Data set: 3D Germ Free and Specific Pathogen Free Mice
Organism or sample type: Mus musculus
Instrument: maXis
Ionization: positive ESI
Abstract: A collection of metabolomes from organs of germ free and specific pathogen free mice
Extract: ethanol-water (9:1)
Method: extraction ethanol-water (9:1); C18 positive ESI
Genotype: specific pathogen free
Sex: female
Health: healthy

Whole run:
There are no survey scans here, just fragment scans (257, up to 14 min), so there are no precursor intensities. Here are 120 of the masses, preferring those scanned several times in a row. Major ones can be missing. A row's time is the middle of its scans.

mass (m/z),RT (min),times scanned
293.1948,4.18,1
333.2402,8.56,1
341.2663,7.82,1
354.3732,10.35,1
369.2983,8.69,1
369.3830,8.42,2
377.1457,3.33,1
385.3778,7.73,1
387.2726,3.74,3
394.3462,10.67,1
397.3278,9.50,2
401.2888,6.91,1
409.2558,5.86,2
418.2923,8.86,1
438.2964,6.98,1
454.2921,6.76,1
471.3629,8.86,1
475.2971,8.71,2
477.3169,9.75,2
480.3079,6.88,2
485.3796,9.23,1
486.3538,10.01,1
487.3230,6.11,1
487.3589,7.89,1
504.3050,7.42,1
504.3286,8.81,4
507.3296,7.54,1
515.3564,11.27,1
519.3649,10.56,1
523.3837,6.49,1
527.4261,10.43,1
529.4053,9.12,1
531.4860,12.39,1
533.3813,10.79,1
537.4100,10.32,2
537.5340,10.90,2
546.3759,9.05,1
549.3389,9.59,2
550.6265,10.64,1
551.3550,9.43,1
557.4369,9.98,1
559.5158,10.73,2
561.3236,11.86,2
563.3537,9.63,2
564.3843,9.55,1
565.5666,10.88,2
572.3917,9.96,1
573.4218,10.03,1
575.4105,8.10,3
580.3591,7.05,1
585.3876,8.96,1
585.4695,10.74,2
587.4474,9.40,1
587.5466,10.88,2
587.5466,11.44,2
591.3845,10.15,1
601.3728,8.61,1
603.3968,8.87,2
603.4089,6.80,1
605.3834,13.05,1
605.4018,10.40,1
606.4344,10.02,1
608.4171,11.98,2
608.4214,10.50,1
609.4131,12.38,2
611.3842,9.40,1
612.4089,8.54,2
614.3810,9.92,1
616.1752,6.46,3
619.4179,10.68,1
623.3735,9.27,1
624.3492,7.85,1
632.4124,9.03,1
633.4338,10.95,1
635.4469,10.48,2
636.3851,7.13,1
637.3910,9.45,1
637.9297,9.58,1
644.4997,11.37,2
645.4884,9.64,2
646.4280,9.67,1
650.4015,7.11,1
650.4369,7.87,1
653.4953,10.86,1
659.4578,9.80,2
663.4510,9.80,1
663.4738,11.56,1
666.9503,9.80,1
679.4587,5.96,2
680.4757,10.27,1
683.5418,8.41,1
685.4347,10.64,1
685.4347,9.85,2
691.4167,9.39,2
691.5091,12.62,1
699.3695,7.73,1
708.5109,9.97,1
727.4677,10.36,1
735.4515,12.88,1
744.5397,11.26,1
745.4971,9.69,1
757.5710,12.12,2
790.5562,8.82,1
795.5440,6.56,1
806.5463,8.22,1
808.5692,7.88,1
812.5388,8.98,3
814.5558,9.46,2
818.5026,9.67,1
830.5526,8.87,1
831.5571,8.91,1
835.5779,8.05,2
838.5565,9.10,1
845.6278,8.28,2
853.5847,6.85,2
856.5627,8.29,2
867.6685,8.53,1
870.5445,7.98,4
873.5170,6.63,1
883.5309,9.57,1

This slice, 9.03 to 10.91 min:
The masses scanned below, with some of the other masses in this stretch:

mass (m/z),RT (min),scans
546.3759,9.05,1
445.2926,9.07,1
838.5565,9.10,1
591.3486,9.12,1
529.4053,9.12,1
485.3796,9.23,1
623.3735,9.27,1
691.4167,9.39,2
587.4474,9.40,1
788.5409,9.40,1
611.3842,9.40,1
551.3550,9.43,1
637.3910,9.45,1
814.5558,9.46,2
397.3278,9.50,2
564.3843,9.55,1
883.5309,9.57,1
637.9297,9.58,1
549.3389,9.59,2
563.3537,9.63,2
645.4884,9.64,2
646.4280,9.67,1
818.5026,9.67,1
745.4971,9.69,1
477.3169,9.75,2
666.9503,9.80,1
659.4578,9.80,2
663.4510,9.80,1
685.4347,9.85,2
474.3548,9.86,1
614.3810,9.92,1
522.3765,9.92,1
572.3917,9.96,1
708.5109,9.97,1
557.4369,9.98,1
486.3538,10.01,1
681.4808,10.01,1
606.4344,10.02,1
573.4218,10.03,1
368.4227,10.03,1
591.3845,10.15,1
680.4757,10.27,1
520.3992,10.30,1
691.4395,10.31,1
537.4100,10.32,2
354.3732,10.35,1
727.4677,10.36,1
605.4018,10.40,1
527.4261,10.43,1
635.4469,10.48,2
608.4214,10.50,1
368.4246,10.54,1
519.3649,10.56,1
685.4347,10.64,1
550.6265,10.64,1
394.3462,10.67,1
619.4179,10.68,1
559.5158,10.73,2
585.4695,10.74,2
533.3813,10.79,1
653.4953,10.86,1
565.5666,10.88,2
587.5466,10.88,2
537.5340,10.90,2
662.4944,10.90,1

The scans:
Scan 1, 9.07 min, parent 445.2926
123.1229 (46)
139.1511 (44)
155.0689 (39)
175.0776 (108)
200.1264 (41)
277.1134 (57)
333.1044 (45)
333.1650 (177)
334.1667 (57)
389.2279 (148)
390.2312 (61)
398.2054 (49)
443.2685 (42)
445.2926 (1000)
Tentative composition C25H42NaO5+. This ion alone may not settle the call.

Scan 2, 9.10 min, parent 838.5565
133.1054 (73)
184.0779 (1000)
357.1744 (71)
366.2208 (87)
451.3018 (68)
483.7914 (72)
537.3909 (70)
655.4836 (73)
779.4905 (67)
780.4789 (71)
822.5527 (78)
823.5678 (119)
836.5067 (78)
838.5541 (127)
Tentative composition C46H81NO10P+. Some main peaks are unassigned, so the spectrum may be mixed.

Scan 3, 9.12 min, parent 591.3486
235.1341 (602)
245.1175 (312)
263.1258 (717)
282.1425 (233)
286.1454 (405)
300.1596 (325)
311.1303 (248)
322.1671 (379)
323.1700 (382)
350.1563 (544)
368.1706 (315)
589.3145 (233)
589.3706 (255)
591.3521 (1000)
Formula: undetermined. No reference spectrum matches.

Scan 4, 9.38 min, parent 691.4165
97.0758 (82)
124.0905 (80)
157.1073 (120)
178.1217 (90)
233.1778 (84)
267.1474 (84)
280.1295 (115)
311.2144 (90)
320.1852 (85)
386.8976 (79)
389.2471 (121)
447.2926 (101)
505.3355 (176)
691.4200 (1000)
Tentative composition C40H60NaO8+. This ion alone may not settle the call.

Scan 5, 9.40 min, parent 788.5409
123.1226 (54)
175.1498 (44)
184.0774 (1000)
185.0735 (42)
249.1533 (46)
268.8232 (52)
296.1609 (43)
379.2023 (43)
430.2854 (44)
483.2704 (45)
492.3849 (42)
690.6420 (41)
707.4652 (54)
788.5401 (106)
Ion formula C42H79NO10P+; adduct and structure open.

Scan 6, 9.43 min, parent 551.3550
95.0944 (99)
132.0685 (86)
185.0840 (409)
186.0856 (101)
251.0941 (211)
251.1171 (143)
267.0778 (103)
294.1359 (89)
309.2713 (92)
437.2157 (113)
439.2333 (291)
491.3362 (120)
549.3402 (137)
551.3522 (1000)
Tentative composition C29H52NaO8+. A better scan would help confirm this.

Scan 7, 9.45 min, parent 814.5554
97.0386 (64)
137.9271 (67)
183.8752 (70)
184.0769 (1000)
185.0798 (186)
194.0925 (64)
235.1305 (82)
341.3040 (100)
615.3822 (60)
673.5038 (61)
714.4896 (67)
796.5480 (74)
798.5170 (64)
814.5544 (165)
Tentative composition C44H81NO10P+.

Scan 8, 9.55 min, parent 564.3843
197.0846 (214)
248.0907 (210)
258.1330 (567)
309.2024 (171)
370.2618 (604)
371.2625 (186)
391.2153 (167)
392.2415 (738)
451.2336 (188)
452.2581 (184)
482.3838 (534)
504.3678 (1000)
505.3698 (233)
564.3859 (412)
Formula: undetermined. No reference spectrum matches.

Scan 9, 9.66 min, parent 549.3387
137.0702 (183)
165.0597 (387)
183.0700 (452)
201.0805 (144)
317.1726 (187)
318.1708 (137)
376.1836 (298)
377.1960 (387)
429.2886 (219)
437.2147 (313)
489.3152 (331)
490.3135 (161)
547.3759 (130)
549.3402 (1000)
Formula: undetermined. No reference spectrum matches.

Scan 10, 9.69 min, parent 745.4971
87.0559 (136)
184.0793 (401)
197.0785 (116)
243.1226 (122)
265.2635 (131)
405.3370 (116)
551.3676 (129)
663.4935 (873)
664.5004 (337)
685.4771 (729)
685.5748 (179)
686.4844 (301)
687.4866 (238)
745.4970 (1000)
Precursor loses C2H4O2 to 685.4771. By mass alone: 87.0559 C3H7N2O+. Formula: undetermined. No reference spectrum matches.

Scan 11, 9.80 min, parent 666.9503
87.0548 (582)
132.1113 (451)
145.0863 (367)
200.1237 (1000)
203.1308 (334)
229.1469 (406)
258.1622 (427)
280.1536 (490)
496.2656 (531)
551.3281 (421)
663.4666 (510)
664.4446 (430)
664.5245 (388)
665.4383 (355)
By mass alone: 145.0863 C7H13O3+, 87.0548 C3H7N2O+. Formula: undetermined. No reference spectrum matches.

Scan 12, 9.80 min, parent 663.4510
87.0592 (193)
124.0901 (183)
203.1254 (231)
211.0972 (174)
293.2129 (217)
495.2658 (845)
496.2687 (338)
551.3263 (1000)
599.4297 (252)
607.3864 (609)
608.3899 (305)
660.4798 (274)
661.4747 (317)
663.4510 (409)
[M+H]+ of C42H63O4P; a weak lead is Tris(2,4-di-tert-butylphenyl)phosphate, CC(C)(C)c1ccc(OP(=O)(Oc2ccc(C(C)(C)C)cc2C(C)(C)C)Oc2ccc(C(C)(C)C)cc2C(C)(C)C)c(C(C)(C)C)c1 or something close to it. Some main peaks are unassigned, so the spectrum may be mixed.

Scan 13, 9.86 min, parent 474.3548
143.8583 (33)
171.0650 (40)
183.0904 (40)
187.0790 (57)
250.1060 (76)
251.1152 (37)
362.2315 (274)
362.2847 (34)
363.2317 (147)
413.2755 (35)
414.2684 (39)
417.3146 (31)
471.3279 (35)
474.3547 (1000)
Tentative composition C29H48NO4+. A better scan would help confirm this.

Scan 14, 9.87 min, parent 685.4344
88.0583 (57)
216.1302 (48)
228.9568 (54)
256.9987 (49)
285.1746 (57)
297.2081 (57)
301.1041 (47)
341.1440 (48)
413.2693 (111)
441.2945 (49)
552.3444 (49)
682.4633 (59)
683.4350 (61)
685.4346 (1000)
Appears at about the same time as scan 12, and the two masses fit one molecule, C42H63O4P, as [M+H]+ there and [M+Na]+ here. So this ion is probably C42H63NaO4P+.

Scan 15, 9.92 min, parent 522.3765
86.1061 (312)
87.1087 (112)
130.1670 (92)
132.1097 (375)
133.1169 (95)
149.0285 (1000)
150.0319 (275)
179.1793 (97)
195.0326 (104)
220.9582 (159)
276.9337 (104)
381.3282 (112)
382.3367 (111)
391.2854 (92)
Tentative composition C30H52NO6+. A better scan would help confirm this. Some main peaks are unassigned, so the spectrum may be mixed.

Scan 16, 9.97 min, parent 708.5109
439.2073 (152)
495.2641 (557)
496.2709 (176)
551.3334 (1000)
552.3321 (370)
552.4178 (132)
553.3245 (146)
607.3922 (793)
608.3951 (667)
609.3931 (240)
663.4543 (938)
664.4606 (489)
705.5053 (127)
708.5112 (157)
Tentative composition C49H67NNaO+. A better scan would help confirm this.
Fragment ions: 708.5112 = C49H67NNaO+ (precursor); 664.4606 = C47H61NaO+•; 663.4543 = C47H60NaO+; 609.3931 = C42H52NNaO+•; 608.3951 = C43H53NaO+•; 607.3922 = C43H52NaO+; 496.2709 = C35H37NaO+•; 495.2641 = C35H36NaO+

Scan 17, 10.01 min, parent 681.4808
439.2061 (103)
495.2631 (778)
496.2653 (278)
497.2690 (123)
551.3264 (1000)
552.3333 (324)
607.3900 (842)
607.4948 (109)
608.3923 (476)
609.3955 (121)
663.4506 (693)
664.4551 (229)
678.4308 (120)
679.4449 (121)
Likely Tris(2,4-di-tert-butylphenyl)phosphate, CC(C)(C)c1ccc(OP(=O)(Oc2ccc(C(C)(C)C)cc2C(C)(C)C)Oc2ccc(C(C)(C)C)cc2C(C)(C)C)c(C(C)(C)C)c1 (C42H63O4P, [M+NH4]+). Class: Organic phosphoric acids and derivatives. What was isolated is the M+1 isotope of that ion.

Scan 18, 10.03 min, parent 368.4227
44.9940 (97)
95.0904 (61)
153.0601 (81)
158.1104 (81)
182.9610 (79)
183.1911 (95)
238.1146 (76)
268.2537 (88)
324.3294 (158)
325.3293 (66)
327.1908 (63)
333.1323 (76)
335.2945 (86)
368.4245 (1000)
Tentative composition C25H54N+. A better scan would help confirm this.

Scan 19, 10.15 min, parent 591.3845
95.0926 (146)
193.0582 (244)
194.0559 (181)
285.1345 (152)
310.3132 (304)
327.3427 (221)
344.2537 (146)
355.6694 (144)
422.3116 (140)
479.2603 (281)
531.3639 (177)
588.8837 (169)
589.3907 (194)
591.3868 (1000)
Tentative composition C34H55O8+. A better scan would help confirm this. Some main peaks are unassigned, so the spectrum may be mixed.

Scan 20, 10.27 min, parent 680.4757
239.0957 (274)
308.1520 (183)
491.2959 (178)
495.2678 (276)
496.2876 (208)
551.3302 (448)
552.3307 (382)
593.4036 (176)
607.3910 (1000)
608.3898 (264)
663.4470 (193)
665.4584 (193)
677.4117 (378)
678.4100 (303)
Tentative composition C42H67NO4P+. A better scan would help confirm this.

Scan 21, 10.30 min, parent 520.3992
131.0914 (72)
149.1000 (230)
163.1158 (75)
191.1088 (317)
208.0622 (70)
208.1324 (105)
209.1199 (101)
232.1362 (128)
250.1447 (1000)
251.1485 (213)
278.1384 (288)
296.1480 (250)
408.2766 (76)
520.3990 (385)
Tentative composition C31H54NO5+. A better scan would help confirm this.
Fragment ions: 520.3990 = C31H54NO5+ (precursor); 408.2766 = C23H38NO5+; 296.1480 = C15H22NO5+; 278.1384 = C15H20NO4+; 250.1447 = C14H20NO3+; 209.1199 = C15H15N+•; 208.1324 = C12H18NO2+

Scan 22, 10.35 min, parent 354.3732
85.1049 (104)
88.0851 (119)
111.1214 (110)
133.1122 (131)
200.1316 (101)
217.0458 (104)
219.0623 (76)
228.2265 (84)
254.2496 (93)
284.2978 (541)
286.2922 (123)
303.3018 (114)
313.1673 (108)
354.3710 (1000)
Ion formula C23H48NO+; adduct and structure open. A better scan would help confirm this. Some main peaks are unassigned, so the spectrum may be mixed.

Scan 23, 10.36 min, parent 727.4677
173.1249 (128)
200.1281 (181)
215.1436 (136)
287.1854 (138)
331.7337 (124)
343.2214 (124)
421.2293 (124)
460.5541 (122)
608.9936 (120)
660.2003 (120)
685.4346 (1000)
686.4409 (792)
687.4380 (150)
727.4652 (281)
Formula: undetermined. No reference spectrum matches.

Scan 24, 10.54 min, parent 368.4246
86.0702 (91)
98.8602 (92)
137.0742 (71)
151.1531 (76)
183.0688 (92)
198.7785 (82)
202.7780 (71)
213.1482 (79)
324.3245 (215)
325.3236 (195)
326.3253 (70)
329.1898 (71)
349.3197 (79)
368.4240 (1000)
Tentative composition C25H54N+.

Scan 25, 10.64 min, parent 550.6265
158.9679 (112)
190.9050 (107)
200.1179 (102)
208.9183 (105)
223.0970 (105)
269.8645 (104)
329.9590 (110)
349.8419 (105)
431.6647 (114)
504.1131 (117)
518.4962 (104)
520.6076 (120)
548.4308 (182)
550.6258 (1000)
Tentative composition C38H80N+. A better scan would help confirm this. Some main peaks are unassigned, so the spectrum may be mixed.

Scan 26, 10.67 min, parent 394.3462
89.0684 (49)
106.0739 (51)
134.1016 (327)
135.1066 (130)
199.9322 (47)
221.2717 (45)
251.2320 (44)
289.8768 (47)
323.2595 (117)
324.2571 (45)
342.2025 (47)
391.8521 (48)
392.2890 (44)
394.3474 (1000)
Ion formula C28H44N+; adduct and structure open. A better scan would help confirm this.

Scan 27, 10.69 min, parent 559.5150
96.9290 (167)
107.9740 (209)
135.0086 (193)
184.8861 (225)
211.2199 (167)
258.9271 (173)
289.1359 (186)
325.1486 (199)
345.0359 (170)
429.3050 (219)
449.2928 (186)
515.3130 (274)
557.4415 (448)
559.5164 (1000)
Tentative composition C34H68N2NaO2+. This ion alone may not settle the call. Some main peaks are unassigned, so the spectrum may be mixed.

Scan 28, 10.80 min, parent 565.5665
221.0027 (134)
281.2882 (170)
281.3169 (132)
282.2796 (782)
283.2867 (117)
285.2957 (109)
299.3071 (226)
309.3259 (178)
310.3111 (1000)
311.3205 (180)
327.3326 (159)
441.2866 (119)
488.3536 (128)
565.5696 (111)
Tentative composition C36H73N2O2+.
Candidates for C36H72N2O2 [M+H]+, with the chance of each: N-[2-(hexadecanoylamino)ethyl]octadecanamide, CCCCCCCCCCCCCCCCCC(=O)NCCNC(=O)CCCCCCCCCCCCCCC, p=0.20; N-[4-(hexadecanoylamino)butyl]hexadecanamide, CCCCCCCCCCCCCCCC(=O)NCCCCNC(=O)CCCCCCCCCCCCCCC, p=0.08; not listed, p=0.72
Fragment ions: 565.5696 = C36H73N2O2+ (precursor); 310.3111 = C20H40NO+; 309.3259 = C20H41N2+; 299.3071 = C18H39N2O+; 282.2796 = C18H36NO+

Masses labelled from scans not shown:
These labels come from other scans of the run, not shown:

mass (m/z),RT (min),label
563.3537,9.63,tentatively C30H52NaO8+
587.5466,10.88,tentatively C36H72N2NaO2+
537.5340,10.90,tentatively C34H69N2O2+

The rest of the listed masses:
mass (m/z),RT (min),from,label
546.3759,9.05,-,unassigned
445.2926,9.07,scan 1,tentatively C25H42NaO5+
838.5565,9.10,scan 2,tentatively C46H81NO10P+ (the spectrum may be mixed)
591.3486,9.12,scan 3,unassigned
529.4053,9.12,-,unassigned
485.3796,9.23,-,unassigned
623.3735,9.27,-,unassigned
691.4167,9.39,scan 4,tentatively C40H60NaO8+
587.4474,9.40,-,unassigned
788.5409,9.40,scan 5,probably C42H79NO10P+
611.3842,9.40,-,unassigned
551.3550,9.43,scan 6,tentatively C29H52NaO8+
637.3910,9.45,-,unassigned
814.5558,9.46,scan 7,tentatively C44H81NO10P+
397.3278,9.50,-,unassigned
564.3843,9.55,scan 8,unassigned
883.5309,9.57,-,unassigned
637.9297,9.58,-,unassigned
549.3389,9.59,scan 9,unassigned
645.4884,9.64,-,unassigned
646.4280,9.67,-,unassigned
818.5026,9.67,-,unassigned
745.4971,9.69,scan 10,unassigned
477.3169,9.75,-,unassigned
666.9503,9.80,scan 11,unassigned
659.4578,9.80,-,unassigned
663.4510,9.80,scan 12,"tentatively Tris(2,4-di-tert-butylphenyl)phosphate or an isomer, C42H63O4P [M+H]+ (the spectrum may be mixed), usually a lab contaminant"
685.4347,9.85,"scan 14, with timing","probably [M+Na]+ of the molecule that gives 663.4510 (tentatively Tris(2,4-di-tert-butylphenyl)phosphate or an isomer), usually a lab contaminant"
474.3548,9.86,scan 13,tentatively C29H48NO4+
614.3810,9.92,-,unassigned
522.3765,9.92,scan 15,tentatively C30H52NO6+ (the spectrum may be mixed)
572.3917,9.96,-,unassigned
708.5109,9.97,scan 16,tentatively C49H67NNaO+
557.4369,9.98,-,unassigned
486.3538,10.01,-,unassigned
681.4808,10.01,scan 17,perhaps an isotope peak of C42H67NO4P+
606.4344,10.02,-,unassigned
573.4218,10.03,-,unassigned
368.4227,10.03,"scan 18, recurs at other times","tentatively C25H54N+ (perhaps background, or a peak's tail)"
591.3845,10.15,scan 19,tentatively C34H55O8+ (the spectrum may be mixed)
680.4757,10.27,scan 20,tentatively C42H67NO4P+
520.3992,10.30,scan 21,tentatively C31H54NO5+
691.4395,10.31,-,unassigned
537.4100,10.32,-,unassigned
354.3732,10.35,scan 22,probably C23H48NO+ (the spectrum may be mixed)
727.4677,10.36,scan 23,unassigned
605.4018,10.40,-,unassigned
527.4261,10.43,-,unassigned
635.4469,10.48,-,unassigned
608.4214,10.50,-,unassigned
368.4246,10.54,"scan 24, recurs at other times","tentatively C25H54N+ (perhaps background, or a peak's tail)"
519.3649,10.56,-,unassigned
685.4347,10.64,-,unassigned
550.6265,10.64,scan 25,tentatively C38H80N+ (the spectrum may be mixed)
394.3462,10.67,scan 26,probably C28H44N+
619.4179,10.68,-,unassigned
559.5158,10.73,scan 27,tentatively C34H68N2NaO2+ (the spectrum may be mixed)
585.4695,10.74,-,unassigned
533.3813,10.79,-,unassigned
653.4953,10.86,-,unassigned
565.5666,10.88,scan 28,tentatively C36H73N2O2+
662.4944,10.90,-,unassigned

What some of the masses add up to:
- At 9.80 min, 2 masses probably come from one molecule, tentatively Tris(2,4-di-tert-butylphenyl)phosphate or an isomer (C42H63O4P), usually a lab contaminant: 663.4510 [M+H]+ and 685.4347 [M+Na]+.